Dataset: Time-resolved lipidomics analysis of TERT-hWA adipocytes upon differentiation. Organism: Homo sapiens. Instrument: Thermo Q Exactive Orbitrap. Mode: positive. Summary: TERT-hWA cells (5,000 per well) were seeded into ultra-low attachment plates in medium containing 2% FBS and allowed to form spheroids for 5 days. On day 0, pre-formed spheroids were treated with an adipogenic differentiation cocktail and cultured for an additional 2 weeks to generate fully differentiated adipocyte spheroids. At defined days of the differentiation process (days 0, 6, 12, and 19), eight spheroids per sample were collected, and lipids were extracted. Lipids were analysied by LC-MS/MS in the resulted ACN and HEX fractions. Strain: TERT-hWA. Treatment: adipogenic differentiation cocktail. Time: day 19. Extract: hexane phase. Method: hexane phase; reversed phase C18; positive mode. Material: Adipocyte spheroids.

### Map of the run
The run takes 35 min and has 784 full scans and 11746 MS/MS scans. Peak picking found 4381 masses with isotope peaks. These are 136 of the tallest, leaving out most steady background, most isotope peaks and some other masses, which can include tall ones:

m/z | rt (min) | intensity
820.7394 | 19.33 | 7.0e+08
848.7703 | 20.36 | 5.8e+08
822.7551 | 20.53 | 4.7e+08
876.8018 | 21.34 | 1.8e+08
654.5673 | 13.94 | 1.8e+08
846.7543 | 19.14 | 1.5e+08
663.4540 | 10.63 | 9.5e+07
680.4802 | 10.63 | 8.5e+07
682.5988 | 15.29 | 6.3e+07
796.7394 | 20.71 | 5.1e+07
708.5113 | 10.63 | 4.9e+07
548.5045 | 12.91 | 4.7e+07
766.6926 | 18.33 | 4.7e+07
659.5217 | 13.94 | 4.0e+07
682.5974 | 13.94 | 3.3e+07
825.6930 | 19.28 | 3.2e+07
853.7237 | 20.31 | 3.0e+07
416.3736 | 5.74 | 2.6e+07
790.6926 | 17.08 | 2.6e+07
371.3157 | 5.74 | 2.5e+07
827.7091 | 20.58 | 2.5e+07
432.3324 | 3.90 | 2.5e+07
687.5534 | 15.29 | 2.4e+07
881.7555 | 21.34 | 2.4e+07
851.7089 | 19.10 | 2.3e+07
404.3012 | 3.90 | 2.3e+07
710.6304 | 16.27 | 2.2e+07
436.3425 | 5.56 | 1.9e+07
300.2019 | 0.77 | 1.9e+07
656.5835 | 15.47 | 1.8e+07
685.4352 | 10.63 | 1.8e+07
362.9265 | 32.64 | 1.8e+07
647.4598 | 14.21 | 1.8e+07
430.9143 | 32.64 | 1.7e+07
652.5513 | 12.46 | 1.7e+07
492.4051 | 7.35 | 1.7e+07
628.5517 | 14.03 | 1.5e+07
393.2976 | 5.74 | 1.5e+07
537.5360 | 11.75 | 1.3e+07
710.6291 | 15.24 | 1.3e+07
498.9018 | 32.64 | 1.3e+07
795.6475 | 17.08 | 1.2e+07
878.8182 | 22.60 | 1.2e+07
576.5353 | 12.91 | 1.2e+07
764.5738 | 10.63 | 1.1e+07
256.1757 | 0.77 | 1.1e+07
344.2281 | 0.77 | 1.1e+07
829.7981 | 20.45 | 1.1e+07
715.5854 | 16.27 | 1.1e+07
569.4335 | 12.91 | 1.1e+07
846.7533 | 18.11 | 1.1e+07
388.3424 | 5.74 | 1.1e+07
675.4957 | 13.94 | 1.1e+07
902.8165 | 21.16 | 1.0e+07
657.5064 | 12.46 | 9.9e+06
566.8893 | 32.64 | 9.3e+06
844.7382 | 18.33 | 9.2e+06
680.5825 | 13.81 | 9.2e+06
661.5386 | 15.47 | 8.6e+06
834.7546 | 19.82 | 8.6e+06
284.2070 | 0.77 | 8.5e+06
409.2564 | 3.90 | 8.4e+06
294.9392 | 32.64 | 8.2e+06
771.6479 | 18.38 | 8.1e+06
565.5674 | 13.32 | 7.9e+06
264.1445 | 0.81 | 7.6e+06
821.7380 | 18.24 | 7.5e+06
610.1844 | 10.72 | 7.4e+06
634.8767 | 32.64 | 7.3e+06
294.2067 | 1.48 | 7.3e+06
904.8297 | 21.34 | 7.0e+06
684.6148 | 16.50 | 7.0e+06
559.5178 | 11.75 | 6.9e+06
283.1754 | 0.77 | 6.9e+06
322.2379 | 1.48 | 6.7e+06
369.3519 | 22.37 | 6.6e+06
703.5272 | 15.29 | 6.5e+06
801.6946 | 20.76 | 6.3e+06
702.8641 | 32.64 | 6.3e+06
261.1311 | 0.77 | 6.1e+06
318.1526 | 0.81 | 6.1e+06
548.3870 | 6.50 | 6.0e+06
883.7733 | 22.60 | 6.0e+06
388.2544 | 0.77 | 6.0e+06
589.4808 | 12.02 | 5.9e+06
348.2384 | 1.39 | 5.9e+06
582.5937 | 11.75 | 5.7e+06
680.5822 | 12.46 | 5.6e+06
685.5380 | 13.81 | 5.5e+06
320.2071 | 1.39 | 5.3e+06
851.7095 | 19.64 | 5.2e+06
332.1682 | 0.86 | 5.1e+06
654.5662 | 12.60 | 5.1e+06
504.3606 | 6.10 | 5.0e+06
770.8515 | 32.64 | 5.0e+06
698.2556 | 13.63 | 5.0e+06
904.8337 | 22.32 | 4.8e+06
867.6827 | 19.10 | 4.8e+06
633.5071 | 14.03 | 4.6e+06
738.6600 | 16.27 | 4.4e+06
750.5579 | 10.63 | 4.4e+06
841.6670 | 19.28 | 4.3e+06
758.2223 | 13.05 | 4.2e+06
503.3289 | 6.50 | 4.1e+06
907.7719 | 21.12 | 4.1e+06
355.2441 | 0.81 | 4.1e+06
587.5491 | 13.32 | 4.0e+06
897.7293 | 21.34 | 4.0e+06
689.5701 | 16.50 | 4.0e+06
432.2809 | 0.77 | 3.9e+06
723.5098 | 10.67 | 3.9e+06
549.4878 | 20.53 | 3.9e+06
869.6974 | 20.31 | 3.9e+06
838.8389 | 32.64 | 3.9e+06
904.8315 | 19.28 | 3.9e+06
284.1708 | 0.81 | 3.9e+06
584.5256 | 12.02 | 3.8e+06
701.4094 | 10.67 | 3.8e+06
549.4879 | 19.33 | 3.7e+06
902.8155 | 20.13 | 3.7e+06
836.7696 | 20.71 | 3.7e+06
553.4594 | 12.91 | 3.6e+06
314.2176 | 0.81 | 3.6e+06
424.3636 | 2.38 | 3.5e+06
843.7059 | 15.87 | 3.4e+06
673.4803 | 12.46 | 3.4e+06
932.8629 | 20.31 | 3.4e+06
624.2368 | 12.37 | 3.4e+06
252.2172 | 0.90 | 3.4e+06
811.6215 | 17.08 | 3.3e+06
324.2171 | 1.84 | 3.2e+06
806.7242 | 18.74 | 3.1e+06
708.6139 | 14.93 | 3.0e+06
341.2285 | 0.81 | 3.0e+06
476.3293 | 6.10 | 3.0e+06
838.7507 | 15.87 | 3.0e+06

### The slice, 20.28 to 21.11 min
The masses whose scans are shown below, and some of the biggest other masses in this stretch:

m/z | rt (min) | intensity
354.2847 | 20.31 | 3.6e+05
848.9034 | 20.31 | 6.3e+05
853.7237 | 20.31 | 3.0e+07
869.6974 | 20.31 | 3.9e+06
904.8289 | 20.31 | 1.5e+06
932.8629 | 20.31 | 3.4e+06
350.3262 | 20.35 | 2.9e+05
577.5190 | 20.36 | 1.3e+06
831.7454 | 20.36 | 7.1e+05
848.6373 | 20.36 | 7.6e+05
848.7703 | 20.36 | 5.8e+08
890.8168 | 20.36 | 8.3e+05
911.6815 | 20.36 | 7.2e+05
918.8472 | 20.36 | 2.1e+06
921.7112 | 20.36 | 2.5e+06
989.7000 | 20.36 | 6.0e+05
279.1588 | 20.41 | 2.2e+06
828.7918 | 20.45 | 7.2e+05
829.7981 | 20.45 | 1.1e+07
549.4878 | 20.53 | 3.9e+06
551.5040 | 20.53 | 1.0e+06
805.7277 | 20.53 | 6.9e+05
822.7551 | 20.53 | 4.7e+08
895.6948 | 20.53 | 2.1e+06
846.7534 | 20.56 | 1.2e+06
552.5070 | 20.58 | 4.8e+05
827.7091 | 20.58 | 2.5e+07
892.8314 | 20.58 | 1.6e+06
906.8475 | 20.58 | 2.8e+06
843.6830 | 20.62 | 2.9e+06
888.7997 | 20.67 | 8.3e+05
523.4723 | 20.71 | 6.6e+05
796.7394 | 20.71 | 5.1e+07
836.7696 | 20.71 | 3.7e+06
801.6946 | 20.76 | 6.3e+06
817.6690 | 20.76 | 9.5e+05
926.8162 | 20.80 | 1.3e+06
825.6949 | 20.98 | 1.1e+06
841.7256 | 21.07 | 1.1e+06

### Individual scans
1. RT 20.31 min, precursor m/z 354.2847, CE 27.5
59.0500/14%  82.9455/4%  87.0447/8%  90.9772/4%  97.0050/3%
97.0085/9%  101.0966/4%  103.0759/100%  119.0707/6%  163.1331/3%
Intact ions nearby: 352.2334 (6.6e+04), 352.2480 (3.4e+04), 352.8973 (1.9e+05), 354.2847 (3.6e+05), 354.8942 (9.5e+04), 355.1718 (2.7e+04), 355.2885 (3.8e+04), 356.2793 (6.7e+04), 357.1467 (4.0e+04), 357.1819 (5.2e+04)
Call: Likely formula C17H36O6 ([M+NH4]+, ion C17H40NO6+). (p = 0.92). Likely class: Organooxygen compounds.
Structure candidates for C17H36O6 [M+NH4]+, most likely first:
CCCCOCCOCCOCOCCOCCOCCCC (24%)
something else (76%)
Assigned peaks:
59.0500 C3H7O+
87.0447 C4H7O2+
101.0966 C6H13O+
103.0759 C5H11O2+
119.0707 C5H11O3+

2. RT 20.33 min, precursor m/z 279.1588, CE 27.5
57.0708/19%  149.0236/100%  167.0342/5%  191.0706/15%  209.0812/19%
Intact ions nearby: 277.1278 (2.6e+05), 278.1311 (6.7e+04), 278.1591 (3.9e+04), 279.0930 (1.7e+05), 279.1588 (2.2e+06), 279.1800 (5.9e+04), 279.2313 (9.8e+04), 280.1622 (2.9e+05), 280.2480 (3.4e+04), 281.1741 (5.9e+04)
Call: Likely formula C16H22O4 ([M+H]+, ion C16H23O4+). (p = 0.96).
Structure candidates for C16H22O4 [M+H]+, most likely first:
2-O-pentan-2-yl 1-O-propyl benzene-1,2-dicarboxylate, CCCOC(=O)c1ccccc1C(=O)OC(C)CCC (6%)
Dibutyl phthalate, CCCCOC(=O)c1ccccc1C(=O)OCCCC (4%)
Diisobutyl phthalate, CC(C)COC(=O)c1ccccc1C(=O)OCC(C)C (3%)
something else (87%)
Assigned peaks:
57.0708 C4H9+
149.0236 C8H5O3+
167.0342 C8H7O4+
191.0706 C11H11O3+
209.0812 C11H13O4+

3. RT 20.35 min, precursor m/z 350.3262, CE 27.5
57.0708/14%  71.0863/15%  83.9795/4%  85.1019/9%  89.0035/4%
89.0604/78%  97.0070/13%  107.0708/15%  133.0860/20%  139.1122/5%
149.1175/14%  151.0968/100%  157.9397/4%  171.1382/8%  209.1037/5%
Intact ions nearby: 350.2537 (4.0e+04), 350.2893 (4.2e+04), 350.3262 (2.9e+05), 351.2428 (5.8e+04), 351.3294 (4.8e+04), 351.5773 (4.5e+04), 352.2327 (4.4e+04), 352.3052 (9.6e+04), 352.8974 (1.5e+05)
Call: Likely formula C19H40O4 ([M+NH4]+, ion C19H44NO4+). (p = 0.91).
Structure candidates for C19H40O4 [M+NH4]+, most likely first:
2-[2-(2-tridecoxyethoxy)ethoxy]ethanol, CCCCCCCCCCCCCOCCOCCOCCO (50%)
2-[2-(2-tridecan-2-yloxyethoxy)ethoxy]ethanol, CCCCCCCCCCCC(C)OCCOCCOCCO (7%)
2-[2-[2-(11-methyldodecoxy)ethoxy]ethoxy]ethanol, CC(C)CCCCCCCCCCOCCOCCOCCO (3%)
something else (40%)
Assigned peaks:
57.0708 C4H9+
71.0863 C5H11+
85.1019 C6H13+
107.0708 C4H11O3+
139.1122 C9H15O+
149.1175 C7H17O3+
151.0968 C6H15O4+
171.1382 C10H19O2+

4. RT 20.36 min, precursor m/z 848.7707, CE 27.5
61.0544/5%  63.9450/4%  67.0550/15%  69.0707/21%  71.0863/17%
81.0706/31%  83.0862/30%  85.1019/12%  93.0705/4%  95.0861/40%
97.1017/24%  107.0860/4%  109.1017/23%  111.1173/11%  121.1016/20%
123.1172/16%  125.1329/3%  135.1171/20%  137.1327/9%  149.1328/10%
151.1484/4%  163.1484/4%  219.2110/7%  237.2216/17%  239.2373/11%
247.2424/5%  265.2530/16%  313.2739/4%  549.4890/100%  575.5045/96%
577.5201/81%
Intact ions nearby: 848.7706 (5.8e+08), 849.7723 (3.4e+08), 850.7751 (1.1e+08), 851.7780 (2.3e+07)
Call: [M+NH4]+ of TG 50:2, C53H98O6 (rule-based lipid annotation). Sum composition; the individual chains are not resolved.
Assigned peaks:
67.0550 C5H7+
69.0707 C5H9+
71.0863 C5H11+
81.0706 C6H9+
83.0862 C6H11+
85.1019 C6H13+
93.0705 C7H9+
95.0861 C7H11+
97.1017 C7H13+
107.0860 C8H11+
109.1017 C8H13+
111.1173 C8H15+
121.1016 C9H13+
123.1172 C9H15+
135.1171 C10H15+
137.1327 C10H17+
149.1328 C11H17+
163.1484 C12H19+
219.2110 C16H27+
237.2216 C16H29O+
239.2373 C16H31O+
247.2424 C18H31+
265.2530 C18H33O+
549.4890 C35H65O4+
575.5045 C37H67O4+
577.5201 C37H69O4+

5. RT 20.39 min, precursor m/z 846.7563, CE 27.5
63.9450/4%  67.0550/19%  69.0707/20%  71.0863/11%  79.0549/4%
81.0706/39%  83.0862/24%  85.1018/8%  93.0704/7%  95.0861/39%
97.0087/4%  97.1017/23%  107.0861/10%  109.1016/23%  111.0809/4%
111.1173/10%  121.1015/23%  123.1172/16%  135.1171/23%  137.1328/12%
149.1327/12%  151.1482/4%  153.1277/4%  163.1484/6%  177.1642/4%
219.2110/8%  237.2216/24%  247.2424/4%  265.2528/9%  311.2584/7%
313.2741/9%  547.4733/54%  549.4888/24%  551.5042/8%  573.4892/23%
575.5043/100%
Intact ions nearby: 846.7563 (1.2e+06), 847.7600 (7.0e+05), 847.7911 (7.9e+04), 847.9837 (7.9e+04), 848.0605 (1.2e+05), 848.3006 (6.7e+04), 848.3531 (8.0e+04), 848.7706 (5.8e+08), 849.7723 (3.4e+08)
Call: Level 3: TG 50:3 | C53H96O6 | [M+NH4]+. Only the total of carbons and double bonds is known.
Assigned peaks:
67.0550 C5H7+
69.0707 C5H9+
71.0863 C5H11+
81.0706 C6H9+
83.0862 C6H11+
85.1018 C6H13+
93.0704 C7H9+
95.0861 C7H11+
97.1017 C7H13+
107.0861 C8H11+
109.1016 C8H13+
111.1173 C8H15+
121.1015 C9H13+
123.1172 C9H15+
135.1171 C10H15+
137.1328 C10H17+
149.1327 C11H17+
163.1484 C12H19+
219.2110 C16H27+
237.2216 C16H29O+
265.2528 C18H33O+
311.2584 C19H35O3+
313.2741 C19H37O3+
547.4733 C35H63O4+
549.4888 C35H65O4+
551.5042 C35H67O4+
573.4892 C37H65O4+
575.5043 C37H67O4+

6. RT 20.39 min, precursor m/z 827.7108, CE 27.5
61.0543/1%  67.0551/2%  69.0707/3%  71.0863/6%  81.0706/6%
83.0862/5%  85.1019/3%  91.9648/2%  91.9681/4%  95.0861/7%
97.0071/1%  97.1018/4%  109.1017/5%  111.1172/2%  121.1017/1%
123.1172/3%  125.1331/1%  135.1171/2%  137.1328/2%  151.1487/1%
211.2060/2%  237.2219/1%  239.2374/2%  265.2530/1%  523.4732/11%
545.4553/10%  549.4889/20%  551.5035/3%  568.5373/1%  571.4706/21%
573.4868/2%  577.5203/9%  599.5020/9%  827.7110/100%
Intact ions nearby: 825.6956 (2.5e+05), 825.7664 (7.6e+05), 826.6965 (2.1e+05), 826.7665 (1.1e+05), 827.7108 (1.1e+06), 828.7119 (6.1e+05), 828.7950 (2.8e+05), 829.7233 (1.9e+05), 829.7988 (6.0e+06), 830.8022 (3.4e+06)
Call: Likely formula C51H96O6 ([M+Na]+, ion C51H96NaO6+). (p = 0.95).
Assigned peaks:
67.0551 C5H7+
69.0707 C5H9+
71.0863 C5H11+
81.0706 C6H9+
83.0862 C6H11+
85.1019 C6H13+
95.0861 C7H11+
97.1018 C7H13+
109.1017 C8H13+
111.1172 C8H15+
121.1017 C9H13+
123.1172 C9H15+
135.1171 C10H15+
137.1328 C10H17+
151.1487 C11H19+
211.2060 C14H27O+
237.2219 C16H29O+
239.2374 C16H31O+
265.2530 C18H33O+
545.4553 C33H62NaO4+
551.5035 C33H68NaO4+
571.4706 C35H64NaO4+
573.4868 C35H66NaO4+
599.5020 C37H68NaO4+
827.7110 precursor

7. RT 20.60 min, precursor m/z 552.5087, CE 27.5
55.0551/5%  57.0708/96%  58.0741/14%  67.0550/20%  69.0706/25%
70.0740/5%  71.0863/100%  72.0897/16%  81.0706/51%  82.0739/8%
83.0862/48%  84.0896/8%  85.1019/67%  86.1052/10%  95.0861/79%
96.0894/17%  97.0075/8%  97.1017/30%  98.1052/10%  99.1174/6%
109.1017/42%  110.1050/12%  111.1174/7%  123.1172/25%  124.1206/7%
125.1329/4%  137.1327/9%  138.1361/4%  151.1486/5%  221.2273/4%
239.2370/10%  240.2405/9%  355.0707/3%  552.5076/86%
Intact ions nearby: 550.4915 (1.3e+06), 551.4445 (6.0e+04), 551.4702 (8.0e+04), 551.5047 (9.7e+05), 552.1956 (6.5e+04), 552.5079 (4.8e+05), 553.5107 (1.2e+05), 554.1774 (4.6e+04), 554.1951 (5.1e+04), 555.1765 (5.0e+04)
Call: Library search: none. No formula scored well. Fragments with one fitting formula: 151.1486 C11H19+, 137.1327 C10H17+, 123.1172 C9H15+, 111.1174 C8H15+, 109.1017 C8H13+, 99.1174 C7H15+, 97.1017 C7H13+, 95.0861 C7H11+, 85.1019 C6H13+, 83.0862 C6H11+, 81.0706 C6H9+, 71.0863 C5H11+, 69.0706 C5H9+, 67.0550 C5H7+.

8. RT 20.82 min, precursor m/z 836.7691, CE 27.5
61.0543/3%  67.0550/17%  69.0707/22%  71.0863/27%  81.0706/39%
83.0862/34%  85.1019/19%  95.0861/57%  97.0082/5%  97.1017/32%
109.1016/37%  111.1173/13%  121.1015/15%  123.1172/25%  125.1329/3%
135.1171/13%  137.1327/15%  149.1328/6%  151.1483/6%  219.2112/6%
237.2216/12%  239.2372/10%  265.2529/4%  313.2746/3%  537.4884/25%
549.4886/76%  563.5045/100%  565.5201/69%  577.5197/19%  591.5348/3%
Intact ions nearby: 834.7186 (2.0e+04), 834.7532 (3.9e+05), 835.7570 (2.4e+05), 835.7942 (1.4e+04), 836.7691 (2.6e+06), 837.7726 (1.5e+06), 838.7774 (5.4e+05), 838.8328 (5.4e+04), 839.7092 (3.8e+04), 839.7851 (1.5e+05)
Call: Level 3: TG 49:1 | C52H98O6 | [M+NH4]+.
Assigned peaks:
67.0550 C5H7+
69.0707 C5H9+
71.0863 C5H11+
81.0706 C6H9+
83.0862 C6H11+
85.1019 C6H13+
95.0861 C7H11+
97.1017 C7H13+
109.1016 C8H13+
111.1173 C8H15+
121.1015 C9H13+
123.1172 C9H15+
135.1171 C10H15+
137.1327 C10H17+
149.1328 C11H17+
151.1483 C11H19+
219.2112 C16H27+
237.2216 C16H29O+
239.2372 C16H31O+
537.4884 C34H65O4+
549.4886 C35H65O4+
563.5045 C36H67O4+
565.5201 C36H69O4+
577.5197 C37H69O4+

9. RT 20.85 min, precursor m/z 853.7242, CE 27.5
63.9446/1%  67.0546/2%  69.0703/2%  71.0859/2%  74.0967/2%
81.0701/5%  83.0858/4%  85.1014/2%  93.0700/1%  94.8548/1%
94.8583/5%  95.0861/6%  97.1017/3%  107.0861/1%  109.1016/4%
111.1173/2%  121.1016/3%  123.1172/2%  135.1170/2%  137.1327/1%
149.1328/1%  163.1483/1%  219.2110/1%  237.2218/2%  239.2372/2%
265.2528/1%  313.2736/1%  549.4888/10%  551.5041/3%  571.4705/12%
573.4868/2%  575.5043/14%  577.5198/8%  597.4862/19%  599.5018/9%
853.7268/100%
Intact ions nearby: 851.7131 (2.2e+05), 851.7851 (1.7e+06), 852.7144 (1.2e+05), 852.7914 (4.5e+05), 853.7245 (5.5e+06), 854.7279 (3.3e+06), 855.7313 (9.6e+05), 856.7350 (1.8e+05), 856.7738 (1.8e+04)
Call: This mass peaks at the same time as that of scan 4, and the two masses fit one molecule, C53H98O6, as [M+NH4]+ there and [M+Na]+ here. That would make the ion C53H98NaO6+.
Assigned peaks:
67.0546 C5H7+
69.0703 C5H9+
71.0859 C5H11+
81.0701 C6H9+
83.0858 C6H11+
85.1014 C6H13+
95.0861 C7H11+
97.1017 C7H13+
109.1016 C8H13+
111.1173 C8H15+
121.1016 C9H13+
123.1172 C9H15+
135.1170 C10H15+
137.1327 C10H17+
149.1328 C11H17+
237.2218 C16H29O+
239.2372 C16H31O+
265.2528 C18H33O+
571.4705 C35H64NaO4+
573.4868 C35H66NaO4+
597.4862 C37H66NaO4+
599.5018 C37H68NaO4+
853.7268 precursor

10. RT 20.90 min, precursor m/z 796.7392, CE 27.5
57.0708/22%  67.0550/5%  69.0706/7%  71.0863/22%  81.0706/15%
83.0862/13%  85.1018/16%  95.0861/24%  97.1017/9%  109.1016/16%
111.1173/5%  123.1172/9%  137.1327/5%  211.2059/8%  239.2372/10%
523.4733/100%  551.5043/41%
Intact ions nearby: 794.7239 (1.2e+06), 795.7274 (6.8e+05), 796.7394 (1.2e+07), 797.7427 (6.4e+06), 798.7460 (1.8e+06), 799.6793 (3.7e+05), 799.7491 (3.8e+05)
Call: Level 3: TG 46:0 | C49H94O6 | [M+NH4]+. Sum composition; the individual chains are not resolved.
Assigned peaks:
57.0708 C4H9+
67.0550 C5H7+
69.0706 C5H9+
71.0863 C5H11+
81.0706 C6H9+
83.0862 C6H11+
85.1018 C6H13+
95.0861 C7H11+
97.1017 C7H13+
109.1016 C8H13+
111.1173 C8H15+
123.1172 C9H15+
137.1327 C10H17+
211.2059 C14H27O+
239.2372 C16H31O+
523.4733 C33H63O4+
551.5043 C35H67O4+

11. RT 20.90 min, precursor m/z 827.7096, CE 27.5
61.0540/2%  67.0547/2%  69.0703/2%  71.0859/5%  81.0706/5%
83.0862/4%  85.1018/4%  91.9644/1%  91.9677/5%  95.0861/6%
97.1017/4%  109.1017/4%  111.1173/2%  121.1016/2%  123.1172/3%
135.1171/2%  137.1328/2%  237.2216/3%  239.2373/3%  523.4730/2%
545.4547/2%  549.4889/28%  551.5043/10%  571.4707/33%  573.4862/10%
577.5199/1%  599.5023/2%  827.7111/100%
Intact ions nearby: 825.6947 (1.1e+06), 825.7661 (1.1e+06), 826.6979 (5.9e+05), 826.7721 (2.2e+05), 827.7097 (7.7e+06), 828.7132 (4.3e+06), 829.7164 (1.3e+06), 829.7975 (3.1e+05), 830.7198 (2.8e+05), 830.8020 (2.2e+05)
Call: Likely formula C51H96O6 ([M+Na]+, ion C51H96NaO6+). (p = 0.95).
Assigned peaks:
67.0547 C5H7+
69.0703 C5H9+
71.0859 C5H11+
81.0706 C6H9+
83.0862 C6H11+
85.1018 C6H13+
95.0861 C7H11+
97.1017 C7H13+
109.1017 C8H13+
111.1173 C8H15+
121.1016 C9H13+
123.1172 C9H15+
135.1171 C10H15+
137.1328 C10H17+
237.2216 C16H29O+
239.2373 C16H31O+
545.4547 C33H62NaO4+
571.4707 C35H64NaO4+
573.4862 C35H66NaO4+
599.5023 C37H68NaO4+
827.7111 precursor

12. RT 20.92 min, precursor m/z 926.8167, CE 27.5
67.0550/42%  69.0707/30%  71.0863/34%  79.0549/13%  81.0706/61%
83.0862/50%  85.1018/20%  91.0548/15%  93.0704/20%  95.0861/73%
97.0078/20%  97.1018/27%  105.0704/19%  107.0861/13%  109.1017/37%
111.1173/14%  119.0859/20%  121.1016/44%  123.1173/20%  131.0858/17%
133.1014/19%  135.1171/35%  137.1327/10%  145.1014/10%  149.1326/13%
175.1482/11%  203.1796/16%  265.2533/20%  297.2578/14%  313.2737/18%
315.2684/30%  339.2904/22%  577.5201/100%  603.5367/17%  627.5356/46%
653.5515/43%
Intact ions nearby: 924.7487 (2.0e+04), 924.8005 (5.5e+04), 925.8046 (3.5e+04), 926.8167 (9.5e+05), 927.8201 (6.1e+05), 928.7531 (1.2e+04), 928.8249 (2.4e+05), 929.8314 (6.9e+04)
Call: Lipid: TG 56:5 (C59H104O6, [M+NH4]+). Only the total of carbons and double bonds is known.
Assigned peaks:
67.0550 C5H7+
69.0707 C5H9+
71.0863 C5H11+
79.0549 C6H7+
81.0706 C6H9+
83.0862 C6H11+
85.1018 C6H13+
91.0548 C7H7+
93.0704 C7H9+
95.0861 C7H11+
97.1018 C7H13+
105.0704 C8H9+
107.0861 C8H11+
109.1017 C8H13+
111.1173 C8H15+
119.0859 C9H11+
121.1016 C9H13+
123.1173 C9H15+
131.0858 C10H11+
133.1014 C10H13+
135.1171 C10H15+
137.1327 C10H17+
145.1014 C11H13+
149.1326 C11H17+
175.1482 C13H19+
203.1796 C15H23+
265.2533 C18H33O+
297.2578 C22H33+
315.2684 C22H35O+
339.2904 C21H39O3+
577.5201 C37H69O4+
603.5367 C39H71O4+
627.5356 C41H71O4+
653.5515 C43H73O4+

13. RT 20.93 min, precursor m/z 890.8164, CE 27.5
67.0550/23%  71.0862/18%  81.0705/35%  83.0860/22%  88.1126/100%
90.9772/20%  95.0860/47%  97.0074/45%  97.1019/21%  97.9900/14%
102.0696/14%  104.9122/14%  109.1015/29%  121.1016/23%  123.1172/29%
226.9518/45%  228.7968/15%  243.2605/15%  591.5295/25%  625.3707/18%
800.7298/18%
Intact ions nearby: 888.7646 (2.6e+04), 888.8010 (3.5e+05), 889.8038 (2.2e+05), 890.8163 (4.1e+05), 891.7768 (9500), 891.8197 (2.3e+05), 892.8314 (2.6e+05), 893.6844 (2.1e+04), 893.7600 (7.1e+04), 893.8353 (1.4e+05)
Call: Composition C56H108NO6+; not identified further. (p = 0.91). Likely class: Glycerolipids.
Assigned peaks:
67.0550 C5H7+
71.0862 C5H11+
81.0705 C6H9+
83.0860 C6H11+
95.0860 C7H11+
97.1019 C7H13+
109.1015 C8H13+
121.1016 C9H13+
123.1172 C9H15+
800.7298 C52H96O5+•

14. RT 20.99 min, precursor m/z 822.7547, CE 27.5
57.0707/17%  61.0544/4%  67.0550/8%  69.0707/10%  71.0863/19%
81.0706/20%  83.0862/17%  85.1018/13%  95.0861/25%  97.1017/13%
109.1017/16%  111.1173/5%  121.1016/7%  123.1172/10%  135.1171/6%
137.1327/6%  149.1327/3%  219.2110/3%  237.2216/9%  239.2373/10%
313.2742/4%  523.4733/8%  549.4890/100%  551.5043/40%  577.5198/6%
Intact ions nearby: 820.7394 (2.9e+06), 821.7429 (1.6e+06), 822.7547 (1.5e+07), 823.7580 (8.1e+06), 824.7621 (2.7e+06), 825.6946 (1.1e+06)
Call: This mass peaks at the same time as that of scan 6, and together they fit one molecule, C51H96O6, as [M+Na]+ there and [M+NH4]+ here. [M+NH4]+ of TG 48:1, C51H96O6 (rule-based lipid annotation).
Assigned peaks:
57.0707 C4H9+
67.0550 C5H7+
69.0707 C5H9+
71.0863 C5H11+
81.0706 C6H9+
83.0862 C6H11+
85.1018 C6H13+
95.0861 C7H11+
97.1017 C7H13+
109.1017 C8H13+
111.1173 C8H15+
121.1016 C9H13+
123.1172 C9H15+
135.1171 C10H15+
137.1327 C10H17+
237.2216 C16H29O+
239.2373 C16H31O+
523.4733 C33H63O4+
549.4890 C35H65O4+
551.5043 C35H67O4+
577.5198 C37H69O4+

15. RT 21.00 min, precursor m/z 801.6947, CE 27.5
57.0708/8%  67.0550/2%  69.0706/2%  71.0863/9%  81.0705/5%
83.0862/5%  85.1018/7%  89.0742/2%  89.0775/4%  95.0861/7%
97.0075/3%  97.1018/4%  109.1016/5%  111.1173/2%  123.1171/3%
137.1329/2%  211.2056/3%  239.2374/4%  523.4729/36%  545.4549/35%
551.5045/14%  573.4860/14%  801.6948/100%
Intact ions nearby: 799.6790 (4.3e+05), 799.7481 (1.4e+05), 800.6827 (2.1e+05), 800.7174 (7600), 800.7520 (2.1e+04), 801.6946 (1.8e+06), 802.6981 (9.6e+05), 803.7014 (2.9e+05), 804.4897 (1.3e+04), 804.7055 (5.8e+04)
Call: Appears at about the same time as scan 10, and the two masses fit one molecule, C49H94O6, as [M+NH4]+ there and [M+Na]+ here. That would make the ion C49H94NaO6+.
Assigned peaks:
57.0708 C4H9+
67.0550 C5H7+
69.0706 C5H9+
71.0863 C5H11+
81.0705 C6H9+
83.0862 C6H11+
85.1018 C6H13+
95.0861 C7H11+
97.1018 C7H13+
109.1016 C8H13+
111.1173 C8H15+
123.1171 C9H15+
137.1329 C10H17+
211.2056 C14H27O+
239.2374 C16H31O+
545.4549 C33H62NaO4+
573.4860 C35H66NaO4+
801.6948 precursor

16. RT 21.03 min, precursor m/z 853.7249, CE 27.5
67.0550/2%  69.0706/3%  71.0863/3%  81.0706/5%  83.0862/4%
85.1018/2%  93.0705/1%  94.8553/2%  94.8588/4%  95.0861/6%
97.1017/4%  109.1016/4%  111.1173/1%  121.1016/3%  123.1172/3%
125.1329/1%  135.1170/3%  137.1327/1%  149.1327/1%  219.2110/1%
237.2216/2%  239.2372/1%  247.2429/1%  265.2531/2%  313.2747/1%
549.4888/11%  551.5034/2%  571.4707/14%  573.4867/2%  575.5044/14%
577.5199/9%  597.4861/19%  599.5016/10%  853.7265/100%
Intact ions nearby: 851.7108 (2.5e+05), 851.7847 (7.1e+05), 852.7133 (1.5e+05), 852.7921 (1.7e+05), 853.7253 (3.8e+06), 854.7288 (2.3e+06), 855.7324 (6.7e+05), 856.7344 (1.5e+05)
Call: This mass peaks at the same time as that of scan 4, and together they fit one molecule, C53H98O6, as [M+NH4]+ there and [M+Na]+ here. So this ion is probably C53H98NaO6+.
Assigned peaks:
67.0550 C5H7+
69.0706 C5H9+
71.0863 C5H11+
81.0706 C6H9+
83.0862 C6H11+
85.1018 C6H13+
93.0705 C7H9+
95.0861 C7H11+
97.1017 C7H13+
109.1016 C8H13+
111.1173 C8H15+
121.1016 C9H13+
123.1172 C9H15+
135.1170 C10H15+
137.1327 C10H17+
149.1327 C11H17+
237.2216 C16H29O+
239.2372 C16H31O+
265.2531 C18H33O+
551.5034 C33H68NaO4+
571.4707 C35H64NaO4+
573.4867 C35H66NaO4+
597.4861 C37H66NaO4+
599.5016 C37H68NaO4+
853.7265 precursor

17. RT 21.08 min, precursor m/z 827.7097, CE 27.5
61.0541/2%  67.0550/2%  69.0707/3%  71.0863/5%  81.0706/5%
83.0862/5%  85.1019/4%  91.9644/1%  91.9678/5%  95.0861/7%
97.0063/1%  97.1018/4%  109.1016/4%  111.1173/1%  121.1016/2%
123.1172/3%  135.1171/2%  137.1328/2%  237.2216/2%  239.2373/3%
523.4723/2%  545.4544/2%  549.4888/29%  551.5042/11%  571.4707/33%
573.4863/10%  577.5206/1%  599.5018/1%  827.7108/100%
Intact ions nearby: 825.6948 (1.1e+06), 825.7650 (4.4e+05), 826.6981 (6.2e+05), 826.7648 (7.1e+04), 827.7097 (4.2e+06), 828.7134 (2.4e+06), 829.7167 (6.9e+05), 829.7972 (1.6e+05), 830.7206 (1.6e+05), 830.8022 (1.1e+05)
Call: Elutes with scan 14, and together they fit one molecule, C51H96O6, as [M+NH4]+ there and [M+Na]+ here. That would make the ion C51H96NaO6+.
Assigned peaks:
67.0550 C5H7+
69.0707 C5H9+
71.0863 C5H11+
81.0706 C6H9+
83.0862 C6H11+
85.1019 C6H13+
95.0861 C7H11+
97.1018 C7H13+
109.1016 C8H13+
111.1173 C8H15+
121.1016 C9H13+
123.1172 C9H15+
135.1171 C10H15+
137.1328 C10H17+
237.2216 C16H29O+
239.2373 C16H31O+
545.4544 C33H62NaO4+
571.4707 C35H64NaO4+
573.4863 C35H66NaO4+
599.5018 C37H68NaO4+
827.7108 precursor

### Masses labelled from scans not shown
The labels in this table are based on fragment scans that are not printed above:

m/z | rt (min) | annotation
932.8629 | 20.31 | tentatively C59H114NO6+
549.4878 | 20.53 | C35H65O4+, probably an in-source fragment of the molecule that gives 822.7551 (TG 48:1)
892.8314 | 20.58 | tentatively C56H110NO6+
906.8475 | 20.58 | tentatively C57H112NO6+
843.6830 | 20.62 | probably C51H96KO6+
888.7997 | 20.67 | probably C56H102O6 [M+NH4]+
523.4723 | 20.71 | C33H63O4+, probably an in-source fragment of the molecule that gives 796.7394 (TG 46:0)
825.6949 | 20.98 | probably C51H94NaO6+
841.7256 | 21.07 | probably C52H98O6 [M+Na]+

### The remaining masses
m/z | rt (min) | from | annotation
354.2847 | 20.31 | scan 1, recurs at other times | probably C17H36O6 [M+NH4]+ (perhaps background, or a peak's tail)
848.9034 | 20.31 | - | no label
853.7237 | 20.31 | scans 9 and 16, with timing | probably [M+Na]+ of the molecule that gives 848.7703 (TG 50:2)
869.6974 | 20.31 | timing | probably [M+K]+ of the molecule that gives 848.7703 (TG 50:2)
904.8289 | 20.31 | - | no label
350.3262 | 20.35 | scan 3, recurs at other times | probably C19H40O4 [M+NH4]+ (perhaps background, or a peak's tail)
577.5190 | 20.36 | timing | probably an in-source fragment of the molecule that gives 848.7703 (TG 50:2)
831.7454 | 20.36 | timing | probably [M+H]+ of the molecule that gives 848.7703 (TG 50:2)
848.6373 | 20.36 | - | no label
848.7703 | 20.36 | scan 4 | TG 50:2, C53H98O6 [M+NH4]+
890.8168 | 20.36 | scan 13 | C56H108NO6+
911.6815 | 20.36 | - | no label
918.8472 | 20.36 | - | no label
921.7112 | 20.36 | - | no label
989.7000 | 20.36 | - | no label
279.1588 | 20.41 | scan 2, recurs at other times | probably C16H22O4 [M+H]+ (perhaps background, or a peak's tail)
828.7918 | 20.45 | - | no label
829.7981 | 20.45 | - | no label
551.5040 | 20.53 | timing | probably an in-source fragment of the molecule that gives 822.7551 (TG 48:1)
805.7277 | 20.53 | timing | probably [M+H]+ of the molecule that gives 822.7551 (TG 48:1)
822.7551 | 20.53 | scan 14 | TG 48:1, C51H96O6 [M+NH4]+
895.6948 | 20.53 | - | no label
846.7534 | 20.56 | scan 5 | TG 50:3, C53H96O6 [M+NH4]+
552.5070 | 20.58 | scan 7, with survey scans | probably an isotope peak of 551.5040
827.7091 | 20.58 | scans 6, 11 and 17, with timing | probably [M+Na]+ of the molecule that gives 822.7551 (TG 48:1)
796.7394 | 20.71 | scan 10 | TG 46:0, C49H94O6 [M+NH4]+
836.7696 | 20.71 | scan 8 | TG 49:1, C52H98O6 [M+NH4]+
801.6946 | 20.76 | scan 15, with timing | probably [M+Na]+ of the molecule that gives 796.7394 (TG 46:0)
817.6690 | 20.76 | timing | probably [M+K]+ of the molecule that gives 796.7394 (TG 46:0)
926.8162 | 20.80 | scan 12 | TG 56:5, C59H104O6 [M+NH4]+

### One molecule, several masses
- At 20.36 min, 5 masses probably come from one molecule, TG 50:2 (C53H98O6): 848.7703 [M+NH4]+, 831.7454 [M+H]+, 853.7237 [M+Na]+, 869.6974 [M+K]+ and 577.5190 fragment.
- At 20.53 min, 5 masses probably come from one molecule, TG 48:1 (C51H96O6): 822.7551 [M+NH4]+, 805.7277 [M+H]+, 827.7091 [M+Na]+, 549.4878 fragment and 551.5040 fragment.
- At 20.71 min, 4 masses probably come from one molecule, TG 46:0 (C49H94O6): 796.7394 [M+NH4]+, 801.6946 [M+Na]+, 817.6690 [M+K]+ and 523.4723 fragment.